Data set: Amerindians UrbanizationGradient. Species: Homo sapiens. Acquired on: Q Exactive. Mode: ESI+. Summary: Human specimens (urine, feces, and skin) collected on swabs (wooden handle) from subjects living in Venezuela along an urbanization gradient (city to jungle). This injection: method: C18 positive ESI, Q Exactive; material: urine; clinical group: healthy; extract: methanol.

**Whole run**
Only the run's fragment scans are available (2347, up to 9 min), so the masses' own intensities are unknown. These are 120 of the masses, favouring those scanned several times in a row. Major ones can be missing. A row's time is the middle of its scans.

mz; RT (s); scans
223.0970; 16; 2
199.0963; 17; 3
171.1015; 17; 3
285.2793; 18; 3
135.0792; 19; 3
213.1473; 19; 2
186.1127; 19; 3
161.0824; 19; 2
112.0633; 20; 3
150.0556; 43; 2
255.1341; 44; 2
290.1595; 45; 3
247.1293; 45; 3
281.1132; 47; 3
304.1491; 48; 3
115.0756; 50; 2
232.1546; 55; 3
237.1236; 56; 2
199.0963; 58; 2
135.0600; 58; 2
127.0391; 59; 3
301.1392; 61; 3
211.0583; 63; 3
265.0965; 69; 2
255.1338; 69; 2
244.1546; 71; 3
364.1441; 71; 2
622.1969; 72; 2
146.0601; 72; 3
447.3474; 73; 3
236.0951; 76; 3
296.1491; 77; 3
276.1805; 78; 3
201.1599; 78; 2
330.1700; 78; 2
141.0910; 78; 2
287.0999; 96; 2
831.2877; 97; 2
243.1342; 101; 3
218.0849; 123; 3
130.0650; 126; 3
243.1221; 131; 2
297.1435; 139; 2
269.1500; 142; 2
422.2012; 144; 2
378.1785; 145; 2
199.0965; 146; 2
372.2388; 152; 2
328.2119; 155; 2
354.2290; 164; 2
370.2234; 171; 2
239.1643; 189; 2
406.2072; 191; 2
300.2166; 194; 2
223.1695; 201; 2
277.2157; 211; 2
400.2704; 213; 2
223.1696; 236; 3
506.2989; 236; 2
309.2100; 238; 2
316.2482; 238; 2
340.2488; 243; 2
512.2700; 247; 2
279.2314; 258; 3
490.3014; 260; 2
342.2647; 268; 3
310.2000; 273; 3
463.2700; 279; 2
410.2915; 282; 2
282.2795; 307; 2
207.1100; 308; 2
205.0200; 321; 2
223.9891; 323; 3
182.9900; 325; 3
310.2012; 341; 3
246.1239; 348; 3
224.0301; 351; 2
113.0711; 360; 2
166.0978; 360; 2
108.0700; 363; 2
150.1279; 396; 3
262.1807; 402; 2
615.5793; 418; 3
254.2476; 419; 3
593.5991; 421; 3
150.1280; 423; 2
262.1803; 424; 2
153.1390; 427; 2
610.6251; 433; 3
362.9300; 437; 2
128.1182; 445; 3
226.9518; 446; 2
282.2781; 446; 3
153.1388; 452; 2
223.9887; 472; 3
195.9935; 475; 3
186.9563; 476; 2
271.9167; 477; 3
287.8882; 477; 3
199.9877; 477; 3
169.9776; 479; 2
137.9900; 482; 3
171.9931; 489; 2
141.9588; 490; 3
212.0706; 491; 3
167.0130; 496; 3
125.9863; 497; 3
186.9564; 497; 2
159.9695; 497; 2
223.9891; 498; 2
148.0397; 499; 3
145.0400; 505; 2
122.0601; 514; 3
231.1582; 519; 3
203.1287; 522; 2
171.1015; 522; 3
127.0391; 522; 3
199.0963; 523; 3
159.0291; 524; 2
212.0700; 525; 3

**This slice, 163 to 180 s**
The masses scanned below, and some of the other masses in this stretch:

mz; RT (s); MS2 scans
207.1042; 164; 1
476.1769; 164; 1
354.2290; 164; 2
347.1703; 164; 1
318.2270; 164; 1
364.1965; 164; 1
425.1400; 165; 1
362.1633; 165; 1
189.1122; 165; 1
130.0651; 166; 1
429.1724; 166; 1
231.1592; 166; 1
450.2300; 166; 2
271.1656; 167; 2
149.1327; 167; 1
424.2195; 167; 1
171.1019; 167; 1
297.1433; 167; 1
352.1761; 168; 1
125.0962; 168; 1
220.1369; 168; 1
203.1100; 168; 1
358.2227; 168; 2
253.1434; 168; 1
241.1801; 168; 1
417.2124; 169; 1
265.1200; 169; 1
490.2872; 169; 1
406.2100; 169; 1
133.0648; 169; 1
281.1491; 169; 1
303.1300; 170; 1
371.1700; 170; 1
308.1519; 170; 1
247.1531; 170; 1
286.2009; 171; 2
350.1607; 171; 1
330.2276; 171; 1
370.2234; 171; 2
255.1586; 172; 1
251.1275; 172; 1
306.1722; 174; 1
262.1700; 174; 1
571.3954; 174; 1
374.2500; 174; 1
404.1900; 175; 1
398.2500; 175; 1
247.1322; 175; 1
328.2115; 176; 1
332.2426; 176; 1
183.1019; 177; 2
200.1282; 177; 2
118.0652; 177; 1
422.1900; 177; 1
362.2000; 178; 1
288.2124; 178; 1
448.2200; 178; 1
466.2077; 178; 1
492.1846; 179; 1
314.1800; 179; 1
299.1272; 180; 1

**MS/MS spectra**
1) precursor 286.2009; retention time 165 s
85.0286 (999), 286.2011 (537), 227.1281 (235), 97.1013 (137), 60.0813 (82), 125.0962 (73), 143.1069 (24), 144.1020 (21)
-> Composition C15H28NO4+; not identified further. Class: Fatty Acyls.
Annotated peaks: 60.0813 = C3H10N+ | 85.0286 = C4H5O2+ | 97.1013 = C7H13+ (C8H15NO4 lost) | 125.0962 = C8H13O+ (C7H15NO3 lost) | 227.1281 = C12H19O4+ (C3H9N lost) | 286.2011 = precursor

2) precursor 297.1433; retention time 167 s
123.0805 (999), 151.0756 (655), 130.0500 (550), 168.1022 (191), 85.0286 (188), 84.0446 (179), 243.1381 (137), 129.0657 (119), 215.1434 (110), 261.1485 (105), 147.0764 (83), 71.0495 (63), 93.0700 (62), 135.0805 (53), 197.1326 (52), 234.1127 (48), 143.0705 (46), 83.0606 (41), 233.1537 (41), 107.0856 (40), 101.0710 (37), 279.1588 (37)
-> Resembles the [M+H]+ spectrum of a known compound (CC=CC=CC(=O)NC(CCC(N)=O)C(=O)O, m/z 241.1183); the precursor differs by +C3H4O. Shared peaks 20, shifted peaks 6. So [M+H]+ of C14H20N2O5. The link is tentative.
Annotated peaks: 71.0495 = C4H7O+ | 83.0606 = C4H7N2+ | 84.0446 = C4H6NO+ | 85.0286 = C4H5O2+ | 101.0710 = C4H9N2O+ (C10H12O4 lost) | 107.0856 = C8H11+ (C6H10N2O5 lost) | 123.0805 = C8H11O+ (C6H10N2O4 lost) | 129.0657 = C5H9N2O2+ (C9H12O3 lost) | 130.0500 = C5H8NO3+ (C9H13NO2 lost) | 135.0805 = C9H11O+ (C5H10N2O4 lost) | 147.0764 = C5H11N2O3+ (C9H10O2 lost) | 151.0756 = C9H11O2+ (C5H10N2O3 lost) | 168.1022 = C9H14NO2+ (C5H7NO3 lost)

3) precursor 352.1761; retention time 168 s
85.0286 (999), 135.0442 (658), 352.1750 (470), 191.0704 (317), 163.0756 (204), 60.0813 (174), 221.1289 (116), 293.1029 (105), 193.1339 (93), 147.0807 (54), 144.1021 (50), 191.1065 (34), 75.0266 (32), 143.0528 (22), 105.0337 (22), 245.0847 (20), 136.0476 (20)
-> Ion C18H26NO6+, likely [M+H]+ of C18H25NO6; structure open.
Annotated peaks: 60.0813 = C3H10N+ | 85.0286 = C4H5O2+ | 135.0442 = C8H7O2+ | 144.1021 = C7H14NO2+ | 147.0807 = C10H11O+ | 163.0756 = C10H11O2+ (C8H15NO4 lost) | 191.0704 = C11H11O3+ (C7H15NO3 lost) | 293.1029 = C15H17O6+ (C3H9N lost) | 352.1750 = precursor
Ranked candidates for C18H25NO6 [M+H]+: COc1ccc(C(=O)CCC(=O)OC(CC(=O)[O-])C[N+](C)(C)C)cc1 (in silico) (0.09) | COc1cccc(C(=O)CCC(=O)OC(CC(=O)[O-])C[N+](C)(C)C)c1 (in silico) (0.04) | none of these (0.87)

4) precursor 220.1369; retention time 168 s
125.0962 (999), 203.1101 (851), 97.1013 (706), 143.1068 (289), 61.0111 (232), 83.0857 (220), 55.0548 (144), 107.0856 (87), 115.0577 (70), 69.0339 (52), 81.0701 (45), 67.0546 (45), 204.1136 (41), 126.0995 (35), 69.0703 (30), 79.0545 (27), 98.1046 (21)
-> Composition C10H22NO2S+; not identified further. Class: Lactones.
Annotated peaks: 55.0548 = C4H7+ (C6H15NO2S lost) | 61.0111 = C2H5S+ (C8H17NO2 lost) | 67.0546 = C5H7+ | 69.0339 = C4H5O+ | 81.0701 = C6H9+ | 83.0857 = C6H11+ (C4H11NO2S lost) | 97.1013 = C7H13+ (C3H9NO2S lost) | 107.0856 = C8H11+ | 115.0577 = C6H11S+ (C4H11NO2 lost) | 125.0962 = C8H13O+ | 143.1068 = C8H15O2+ (C2H7NS lost) | 203.1101 = C10H19O2S+ (NH3 lost)

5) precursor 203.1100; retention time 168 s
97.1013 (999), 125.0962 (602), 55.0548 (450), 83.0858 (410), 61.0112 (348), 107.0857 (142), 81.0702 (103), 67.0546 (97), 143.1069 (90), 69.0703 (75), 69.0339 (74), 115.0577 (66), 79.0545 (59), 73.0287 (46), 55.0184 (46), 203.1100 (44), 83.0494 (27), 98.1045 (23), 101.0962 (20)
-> Composition C10H19O2S+; not identified further.
Annotated peaks: 55.0184 = C3H3O+ (C7H16OS lost) | 55.0548 = C4H7+ (C6H12O2S lost) | 61.0112 = C2H5S+ (C8H14O2 lost) | 67.0546 = C5H7+ (C5H12O2S lost) | 69.0339 = C4H5O+ (C6H14OS lost) | 69.0703 = C5H9+ (C5H10O2S lost) | 73.0287 = C3H5O2+ (C7H14S lost) | 79.0545 = C6H7+ | 81.0702 = C6H9+ (C4H10O2S lost) | 83.0858 = C6H11+ (C4H8O2S lost) | 97.1013 = C7H13+ (C3H6O2S lost) | 107.0857 = C8H11+ | 115.0577 = C6H11S+ (C4H8O2 lost) | 125.0962 = C8H13O+ (C2H6OS lost) | 143.1069 = C8H15O2+ (C2H4S lost) | 203.1100 = precursor

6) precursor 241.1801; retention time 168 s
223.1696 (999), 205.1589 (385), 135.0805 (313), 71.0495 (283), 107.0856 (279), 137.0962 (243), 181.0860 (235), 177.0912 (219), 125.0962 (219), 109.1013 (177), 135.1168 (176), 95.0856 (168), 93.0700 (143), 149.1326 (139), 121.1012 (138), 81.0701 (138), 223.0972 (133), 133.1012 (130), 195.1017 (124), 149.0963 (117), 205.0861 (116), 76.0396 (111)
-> Composition C14H25O3+; not identified further.
Annotated peaks: 71.0495 = C4H7O+ (C10H18O2 lost) | 81.0701 = C6H9+ (C8H16O3 lost) | 93.0700 = C7H9+ (C7H16O3 lost) | 95.0856 = C7H11+ (C7H14O3 lost) | 107.0856 = C8H11+ (C6H14O3 lost) | 109.1013 = C8H13+ (C6H12O3 lost) | 121.1012 = C9H13+ (C5H12O3 lost) | 125.0962 = C8H13O+ (C6H12O2 lost) | 135.1168 = C10H15+ (C4H10O3 lost) | 137.0962 = C9H13O+ (C5H12O2 lost) | 149.1326 = C11H17+ (C3H8O3 lost) | 205.1589 = C14H21O+ (2 H2O lost) | 223.1696 = C14H23O2+ (H2O lost)

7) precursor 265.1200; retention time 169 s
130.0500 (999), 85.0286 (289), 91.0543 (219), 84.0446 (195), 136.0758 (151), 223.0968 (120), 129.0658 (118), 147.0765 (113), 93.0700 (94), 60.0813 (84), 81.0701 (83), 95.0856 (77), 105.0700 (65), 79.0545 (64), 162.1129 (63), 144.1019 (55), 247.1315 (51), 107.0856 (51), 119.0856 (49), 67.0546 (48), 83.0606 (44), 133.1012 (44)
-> Tentatively Phenylacetylglutamine, NC(=O)CCC(NC(=O)Cc1ccccc1)C(=O)O (C13H16N2O4, [M+H]+). This scan alone may not settle the call.
Annotated peaks: 60.0813 = C3H10N+ | 67.0546 = C5H7+ (C8H10N2O4 lost) | 79.0545 = C6H7+ (C7H10N2O4 lost) | 81.0701 = C6H9+ (C7H8N2O4 lost) | 83.0606 = C4H7N2+ (C9H10O4 lost) | 84.0446 = C4H6NO+ (C9H11NO3 lost) | 85.0286 = C4H5O2+ (C9H12N2O2 lost) | 91.0543 = C7H7+ (C6H10N2O4 lost) | 93.0700 = C7H9+ (C6H8N2O4 lost) | 95.0856 = C7H11+ (C6H6N2O4 lost) | 105.0700 = C8H9+ (C5H8N2O4 lost) | 107.0856 = C8H11+ (C5H6N2O4 lost) | 119.0856 = C9H11+ (C4H6N2O4 lost) | 129.0658 = C5H9N2O2+ (C8H8O2 lost) | 130.0500 = C5H8NO3+ (C8H9NO lost) | 133.1012 = C10H13+ (C3H4N2O4 lost) | 136.0758 = C8H10NO+ (C5H7NO3 lost) | 144.1019 = C7H14NO2+ (C6H3NO2 lost) | 147.0765 = C5H11N2O3+ (C8H6O lost) | 223.0968 = C12H15O4+ (CH2N2 lost)
Ranked candidates for C13H16N2O4 [M+H]+: Phenylacetylglutamine, NC(=O)CCC(NC(=O)Cc1ccccc1)C(=O)O (0.61) | none of these (0.39)

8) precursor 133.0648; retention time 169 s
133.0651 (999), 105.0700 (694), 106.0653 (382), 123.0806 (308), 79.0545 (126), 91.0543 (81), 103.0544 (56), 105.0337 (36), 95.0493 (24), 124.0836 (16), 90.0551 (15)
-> Composition C9H9O+; not identified further.
Annotated peaks: 79.0545 = C6H7+ (C3H2O lost) | 91.0543 = C7H7+ (C2H2O lost) | 103.0544 = C8H7+ (CH2O lost) | 105.0337 = C7H5O+ (C2H4 lost) | 105.0700 = C8H9+ (CO lost) | 133.0651 = precursor

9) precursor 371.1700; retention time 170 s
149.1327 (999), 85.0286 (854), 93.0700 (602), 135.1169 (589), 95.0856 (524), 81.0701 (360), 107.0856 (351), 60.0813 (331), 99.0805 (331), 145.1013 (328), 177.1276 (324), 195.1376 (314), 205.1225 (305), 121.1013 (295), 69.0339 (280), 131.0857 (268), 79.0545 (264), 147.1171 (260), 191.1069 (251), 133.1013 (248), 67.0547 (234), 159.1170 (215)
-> Composition C18H27O8+; not identified further. Another ion of the same compound would help confirm this.
Annotated peaks: 67.0547 = C5H7+ | 69.0339 = C4H5O+ | 79.0545 = C6H7+ | 81.0701 = C6H9+ | 85.0286 = C4H5O2+ | 93.0700 = C7H9+ | 95.0856 = C7H11+ | 99.0805 = C6H11O+ | 107.0856 = C8H11+ | 121.1013 = C9H13+ | 131.0857 = C10H11+ | 133.1013 = C10H13+ | 135.1169 = C10H15+ | 145.1013 = C11H13+ | 147.1171 = C11H15+ | 149.1327 = C11H17+ | 159.1170 = C12H15+ | 177.1276 = C12H17O+ (C6H10O7 lost) | 191.1069 = C12H15O2+ (C6H12O6 lost) | 195.1376 = C12H19O2+ (C6H8O6 lost) | 205.1225 = C13H17O2+ (C5H10O6 lost)

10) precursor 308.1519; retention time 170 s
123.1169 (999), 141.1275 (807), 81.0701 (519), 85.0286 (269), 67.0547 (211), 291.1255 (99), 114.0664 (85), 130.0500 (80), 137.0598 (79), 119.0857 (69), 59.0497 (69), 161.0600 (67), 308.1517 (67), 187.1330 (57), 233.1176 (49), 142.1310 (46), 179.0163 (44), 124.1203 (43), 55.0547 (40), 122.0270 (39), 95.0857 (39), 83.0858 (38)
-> Composition C13H26NO5S+; not identified further.
Annotated peaks: 55.0547 = C4H7+ | 59.0497 = C3H7O+ | 67.0547 = C5H7+ | 81.0701 = C6H9+ | 85.0286 = C4H5O2+ | 119.0857 = C9H11+ | 123.1169 = C9H15+ (C4H11NO5S lost) | 130.0500 = C5H8NO3+ (C8H18O2S lost) | 137.0598 = C8H9O2+ | 141.1275 = C9H17O+ (C4H9NO4S lost) | 161.0600 = C10H9O2+ | 187.1330 = C10H19O3+ (C3H7NO2S lost) | 291.1255 = C13H23O5S+ (NH3 lost) | 308.1517 = precursor

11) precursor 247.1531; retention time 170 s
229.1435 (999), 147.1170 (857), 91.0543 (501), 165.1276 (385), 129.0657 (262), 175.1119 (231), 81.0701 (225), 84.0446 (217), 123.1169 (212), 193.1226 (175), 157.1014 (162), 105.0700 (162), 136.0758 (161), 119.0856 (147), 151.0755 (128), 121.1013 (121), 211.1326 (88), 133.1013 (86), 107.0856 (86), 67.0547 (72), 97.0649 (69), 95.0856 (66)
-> Ion C12H23O5+, likely [M+H]+ of C12H22O5; structure open.
Annotated peaks: 67.0547 = C5H7+ (C7H16O5 lost) | 81.0701 = C6H9+ (C6H14O5 lost) | 91.0543 = C7H7+ | 95.0856 = C7H11+ (C5H12O5 lost) | 97.0649 = C6H9O+ (C6H14O4 lost) | 105.0700 = C8H9+ | 107.0856 = C8H11+ | 119.0856 = C9H11+ | 121.1013 = C9H13+ | 123.1169 = C9H15+ (C3H8O5 lost) | 133.1013 = C10H13+ | 147.1170 = C11H15+ | 151.0755 = C9H11O2+ | 157.1014 = C12H13+ | 165.1276 = C11H17O+ | 175.1119 = C12H15O+ | 193.1226 = C12H17O2+ (3 H2O lost) | 211.1326 = C12H19O3+ (2 H2O lost) | 229.1435 = C12H21O4+ (H2O lost)

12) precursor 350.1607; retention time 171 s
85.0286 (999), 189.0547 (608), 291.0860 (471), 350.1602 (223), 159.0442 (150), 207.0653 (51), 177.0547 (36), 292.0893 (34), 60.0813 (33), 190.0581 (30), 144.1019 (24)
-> Composition C18H24NO6+; not identified further.
Annotated peaks: 85.0286 = C4H5O2+ | 159.0442 = C10H7O2+ (C8H17NO4 lost) | 189.0547 = C11H9O3+ (C7H15NO3 lost) | 207.0653 = C11H11O4+ (C7H13NO2 lost) | 291.0860 = C15H15O6+ (C3H9N lost) | 350.1602 = precursor

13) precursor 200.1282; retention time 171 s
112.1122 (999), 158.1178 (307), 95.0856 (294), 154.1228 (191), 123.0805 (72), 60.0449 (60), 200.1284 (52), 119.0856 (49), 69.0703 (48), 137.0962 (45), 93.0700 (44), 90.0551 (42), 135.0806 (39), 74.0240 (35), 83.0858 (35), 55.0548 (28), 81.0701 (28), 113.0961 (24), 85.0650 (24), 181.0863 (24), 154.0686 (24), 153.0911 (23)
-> Ion C10H18NO3+, likely [M+H]+ of C10H17NO3; structure open. Class: Carboxylic acids and derivatives.
Annotated peaks: 60.0449 = C2H6NO+ (C8H12O2 lost) | 69.0703 = C5H9+ (C5H9NO3 lost) | 90.0551 = C3H8NO2+ (C7H10O lost) | 93.0700 = C7H9+ (C3H9NO3 lost) | 95.0856 = C7H11+ (C3H7NO3 lost) | 112.1122 = C7H14N+ (C3H4O3 lost) | 119.0856 = C9H11+ | 123.0805 = C8H11O+ (C2H7NO2 lost) | 137.0962 = C9H13O+ (CH5NO2 lost) | 154.1228 = C9H16NO+ (CH2O2 lost) | 158.1178 = C8H16NO2+ (C2H2O lost) | 200.1284 = precursor

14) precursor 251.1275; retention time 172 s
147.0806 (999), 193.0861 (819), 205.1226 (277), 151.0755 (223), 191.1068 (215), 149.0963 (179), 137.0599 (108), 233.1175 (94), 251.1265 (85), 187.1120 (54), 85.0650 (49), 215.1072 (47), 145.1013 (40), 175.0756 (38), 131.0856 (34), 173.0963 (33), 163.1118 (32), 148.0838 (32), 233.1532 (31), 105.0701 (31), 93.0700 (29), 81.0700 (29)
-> Ion C14H19O4+, likely [M+H]+ of C14H18O4; structure open.
Annotated peaks: 85.0650 = C5H9O+ (C9H10O3 lost) | 137.0599 = C8H9O2+ (C6H10O2 lost) | 145.1013 = C11H13+ (C3H6O4 lost) | 147.0806 = C10H11O+ (C4H8O3 lost) | 149.0963 = C10H13O+ (C4H6O3 lost) | 151.0755 = C9H11O2+ (C5H8O2 lost) | 187.1120 = C13H15O+ (CH2O2 + H2O lost) | 191.1068 = C12H15O2+ (C2H4O2 lost) | 193.0861 = C11H13O3+ (C3H6O lost) | 205.1226 = C13H17O2+ (CH2O2 lost) | 215.1072 = C14H15O2+ (2 H2O lost) | 233.1175 = C14H17O3+ (H2O lost) | 251.1265 = precursor

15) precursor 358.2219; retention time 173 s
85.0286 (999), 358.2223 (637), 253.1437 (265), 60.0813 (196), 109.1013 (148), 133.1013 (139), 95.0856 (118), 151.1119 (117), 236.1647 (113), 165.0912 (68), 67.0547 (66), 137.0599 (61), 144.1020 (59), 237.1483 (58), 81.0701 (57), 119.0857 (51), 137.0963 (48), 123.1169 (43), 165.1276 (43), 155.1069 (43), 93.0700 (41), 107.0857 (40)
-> Level 3: CAR 11:2;O2 | C18H31NO6 | [M+H]+.
Annotated peaks: 60.0813 = C3H10N+ | 67.0547 = C5H7+ | 81.0701 = C6H9+ | 85.0286 = C4H5O2+ | 93.0700 = C7H9+ | 95.0856 = C7H11+ | 107.0857 = C8H11+ | 109.1013 = C8H13+ | 119.0857 = C9H11+ | 123.1169 = C9H15+ | 133.1013 = C10H13+ | 137.0599 = C8H9O2+ | 137.0963 = C9H13O+ | 144.1020 = C7H14NO2+ | 151.1119 = C10H15O+ | 155.1069 = C9H15O2+ | 165.0912 = C10H13O2+ (C8H19NO4 lost) | 165.1276 = C11H17O+ (C7H15NO5 lost) | 236.1647 = C14H22NO2+ (C4H10O4 lost) | 237.1483 = C14H21O3+ (C4H11NO3 lost) | 253.1437 = C14H21O4+ (C4H11NO2 lost) | 358.2223 = precursor

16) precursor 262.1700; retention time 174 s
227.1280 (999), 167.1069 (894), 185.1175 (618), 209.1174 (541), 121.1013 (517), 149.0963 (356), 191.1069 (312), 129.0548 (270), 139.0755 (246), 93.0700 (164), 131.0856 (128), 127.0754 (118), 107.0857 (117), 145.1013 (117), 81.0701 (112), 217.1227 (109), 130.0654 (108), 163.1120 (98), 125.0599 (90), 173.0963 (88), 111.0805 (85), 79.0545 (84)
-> Fragments with one fitting formula: 81.0701 C6H9+. No formula scored well. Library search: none.

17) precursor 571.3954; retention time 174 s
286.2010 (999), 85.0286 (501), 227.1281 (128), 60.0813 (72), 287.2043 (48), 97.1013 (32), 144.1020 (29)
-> Composition C30H55N2O8+; not identified further. Class: Fatty Acyls.
Annotated peaks: 60.0813 = C3H10N+ | 85.0286 = C4H5O2+ | 227.1281 = C12H19O4+ | 286.2010 = C15H28NO4+

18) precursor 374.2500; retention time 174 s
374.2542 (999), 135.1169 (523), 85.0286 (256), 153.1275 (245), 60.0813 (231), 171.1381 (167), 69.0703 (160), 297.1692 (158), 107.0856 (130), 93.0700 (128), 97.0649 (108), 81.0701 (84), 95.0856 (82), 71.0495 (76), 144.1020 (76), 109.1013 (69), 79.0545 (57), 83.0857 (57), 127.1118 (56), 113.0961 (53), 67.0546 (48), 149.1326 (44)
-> Fragments with one fitting formula: 149.1326 C11H17+, 135.1169 C10H15+, 109.1013 C8H13+, 107.0856 C8H11+, 95.0856 C7H11+, 93.0700 C7H9+, 85.0286 C4H5O2+, 83.0857 C6H11+, 81.0701 C6H9+, 79.0545 C6H7+, 71.0495 C4H7O+, 69.0703 C5H9+, 67.0546 C5H7+, 60.0813 C3H10N+. Often a marker: 85.0286 (the acylcarnitine marker); isomers are possible. No formula scored well. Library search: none.

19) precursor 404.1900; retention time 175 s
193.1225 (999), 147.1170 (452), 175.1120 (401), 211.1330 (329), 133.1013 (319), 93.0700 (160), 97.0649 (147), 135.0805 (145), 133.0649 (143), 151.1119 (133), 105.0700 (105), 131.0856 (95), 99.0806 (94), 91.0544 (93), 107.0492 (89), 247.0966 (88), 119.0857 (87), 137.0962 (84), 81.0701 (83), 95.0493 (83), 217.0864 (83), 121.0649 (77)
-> Ion C18H30NO9+, likely [M+NH4]+ of C18H26O9; structure open.
Annotated peaks: 81.0701 = C6H9+ | 91.0544 = C7H7+ | 93.0700 = C7H9+ | 95.0493 = C6H7O+ | 97.0649 = C6H9O+ | 99.0806 = C6H11O+ | 105.0700 = C8H9+ | 107.0492 = C7H7O+ | 119.0857 = C9H11+ | 121.0649 = C8H9O+ | 131.0856 = C10H11+ | 133.0649 = C9H9O+ | 133.1013 = C10H13+ | 135.0805 = C9H11O+ | 137.0962 = C9H13O+ | 147.1170 = C11H15+ | 151.1119 = C10H15O+ | 175.1120 = C12H15O+ | 193.1225 = C12H17O2+ | 211.1330 = C12H19O3+ (C6H11NO6 lost) | 217.0864 = C13H13O3+

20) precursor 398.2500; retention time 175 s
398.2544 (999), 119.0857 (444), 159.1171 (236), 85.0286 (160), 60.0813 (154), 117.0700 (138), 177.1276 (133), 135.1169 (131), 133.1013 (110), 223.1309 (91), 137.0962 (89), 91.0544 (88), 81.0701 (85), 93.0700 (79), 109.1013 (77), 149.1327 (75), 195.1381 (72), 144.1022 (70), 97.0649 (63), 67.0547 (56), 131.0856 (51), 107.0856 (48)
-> Fragments with one fitting formula: 159.1171 C12H15+, 149.1327 C11H17+, 144.1022 C7H14NO2+, 135.1169 C10H15+, 133.1013 C10H13+, 131.0856 C10H11+, 119.0857 C9H11+, 117.0700 C9H9+, 109.1013 C8H13+, 107.0856 C8H11+, 93.0700 C7H9+, 91.0544 C7H7+, 85.0286 C4H5O2+, 81.0701 C6H9+, 67.0547 C5H7+, 60.0813 C3H10N+. Often a marker: 91.0544 (benzyl or tropylium), 85.0286 (the acylcarnitine marker); isomers are possible. No formula scored well. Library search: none.

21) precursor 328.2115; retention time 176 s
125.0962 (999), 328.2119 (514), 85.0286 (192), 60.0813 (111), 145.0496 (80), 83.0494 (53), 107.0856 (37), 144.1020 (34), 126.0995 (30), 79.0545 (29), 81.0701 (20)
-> Tentative composition C17H30NO5+.
Annotated peaks: 60.0813 = C3H10N+ | 83.0494 = C5H7O+ | 85.0286 = C4H5O2+ | 125.0962 = C8H13O+ | 145.0496 = C6H9O4+ (C11H21NO lost) | 328.2119 = precursor

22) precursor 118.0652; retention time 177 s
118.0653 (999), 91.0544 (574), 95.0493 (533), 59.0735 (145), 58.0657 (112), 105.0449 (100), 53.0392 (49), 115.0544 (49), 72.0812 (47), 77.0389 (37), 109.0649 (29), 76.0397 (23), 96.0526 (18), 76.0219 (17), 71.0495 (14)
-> Composition C8H8N+; not identified further.

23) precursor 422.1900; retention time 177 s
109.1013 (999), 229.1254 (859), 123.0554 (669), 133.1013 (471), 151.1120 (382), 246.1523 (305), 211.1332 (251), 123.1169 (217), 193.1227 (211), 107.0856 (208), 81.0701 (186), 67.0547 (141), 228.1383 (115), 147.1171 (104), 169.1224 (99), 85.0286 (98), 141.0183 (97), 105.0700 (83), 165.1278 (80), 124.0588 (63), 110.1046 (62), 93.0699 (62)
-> Fragments with one fitting formula: 165.1278 C11H17O+, 147.1171 C11H15+, 133.1013 C10H13+, 123.1169 C9H15+, 109.1013 C8H13+, 107.0856 C8H11+, 105.0700 C8H9+, 93.0699 C7H9+, 85.0286 C4H5O2+, 81.0701 C6H9+, 67.0547 C5H7+. No formula scored well. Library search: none.

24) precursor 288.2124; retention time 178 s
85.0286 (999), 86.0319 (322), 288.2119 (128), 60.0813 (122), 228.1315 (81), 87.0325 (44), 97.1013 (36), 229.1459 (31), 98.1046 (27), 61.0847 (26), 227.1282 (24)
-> Fragments with one fitting formula: 85.0286 C4H5O2+, 60.0813 C3H10N+. Often a marker: 85.0286 (the acylcarnitine marker); isomers are possible. No formula scored well. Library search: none.

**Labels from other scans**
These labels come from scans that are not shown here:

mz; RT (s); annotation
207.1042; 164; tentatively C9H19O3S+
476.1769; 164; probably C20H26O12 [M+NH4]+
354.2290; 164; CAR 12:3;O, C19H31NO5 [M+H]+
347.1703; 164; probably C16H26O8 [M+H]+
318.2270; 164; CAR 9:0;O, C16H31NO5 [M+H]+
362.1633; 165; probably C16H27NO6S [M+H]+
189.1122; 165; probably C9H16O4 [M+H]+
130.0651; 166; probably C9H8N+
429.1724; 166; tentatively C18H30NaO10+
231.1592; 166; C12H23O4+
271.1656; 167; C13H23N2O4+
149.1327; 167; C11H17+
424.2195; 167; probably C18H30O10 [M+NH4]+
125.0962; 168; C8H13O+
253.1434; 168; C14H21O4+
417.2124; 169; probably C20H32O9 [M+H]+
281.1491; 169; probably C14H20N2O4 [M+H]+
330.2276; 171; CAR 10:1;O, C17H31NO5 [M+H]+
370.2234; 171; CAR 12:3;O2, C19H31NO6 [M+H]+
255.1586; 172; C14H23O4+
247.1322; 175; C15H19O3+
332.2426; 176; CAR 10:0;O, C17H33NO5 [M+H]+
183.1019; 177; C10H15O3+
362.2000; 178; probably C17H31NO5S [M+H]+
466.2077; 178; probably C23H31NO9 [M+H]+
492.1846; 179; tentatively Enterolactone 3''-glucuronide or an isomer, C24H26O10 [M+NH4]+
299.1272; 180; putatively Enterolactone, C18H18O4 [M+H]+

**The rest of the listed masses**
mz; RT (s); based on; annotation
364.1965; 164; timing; probably [M+NH4]+ of the molecule that gives 347.1703 (C16H26O8)
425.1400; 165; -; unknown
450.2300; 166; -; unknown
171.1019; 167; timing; probably [M+H-H2O]+ of the molecule that gives 189.1122 (C9H16O4)
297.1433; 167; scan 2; probably C14H20N2O5 [M+H]+
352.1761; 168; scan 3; probably C18H25NO6 [M+H]+
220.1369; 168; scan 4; C10H22NO2S+
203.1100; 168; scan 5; C10H19O2S+
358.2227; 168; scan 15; CAR 11:2;O2, C18H31NO6 [M+H]+
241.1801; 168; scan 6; C14H25O3+
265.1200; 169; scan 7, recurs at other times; tentatively Phenylacetylglutamine, C13H16N2O4 [M+H]+ (perhaps background, or a peak's tail)
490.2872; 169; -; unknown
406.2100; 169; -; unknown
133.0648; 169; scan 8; C9H9O+
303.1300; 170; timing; probably [M+Na]+ of the molecule that gives 281.1491 (C14H20N2O4)
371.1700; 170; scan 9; probably C18H27O8+
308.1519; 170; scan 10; C13H26NO5S+
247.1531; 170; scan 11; probably C12H22O5 [M+H]+
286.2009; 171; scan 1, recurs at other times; C15H28NO4+ (perhaps background, or a peak's tail)
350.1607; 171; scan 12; C18H24NO6+
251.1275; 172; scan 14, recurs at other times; probably C14H18O4 [M+H]+ (perhaps background, or a peak's tail)
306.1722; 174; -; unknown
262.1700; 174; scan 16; unknown
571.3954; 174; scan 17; C30H55N2O8+
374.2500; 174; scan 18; unknown
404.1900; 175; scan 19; probably C18H26O9 [M+NH4]+
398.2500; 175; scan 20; unknown
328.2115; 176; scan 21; tentatively C17H30NO5+
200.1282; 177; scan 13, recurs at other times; probably C10H17NO3 [M+H]+ (perhaps background, or a peak's tail)
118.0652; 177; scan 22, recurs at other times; probably C8H8N+ (perhaps background, or a peak's tail)
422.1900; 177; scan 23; unknown
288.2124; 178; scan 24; unknown
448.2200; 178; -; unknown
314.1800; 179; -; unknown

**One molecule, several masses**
- At 164 s, 2 masses probably come from one molecule, C16H26O8: 347.1703 [M+H]+ and 364.1965 [M+NH4]+.
- At 165 s, 2 masses probably come from one molecule, C9H16O4: 189.1122 [M+H]+ and 171.1019 [M+H-H2O]+.
- At 169 s, 2 masses probably come from one molecule, C14H20N2O4: 281.1491 [M+H]+ and 303.1300 [M+Na]+.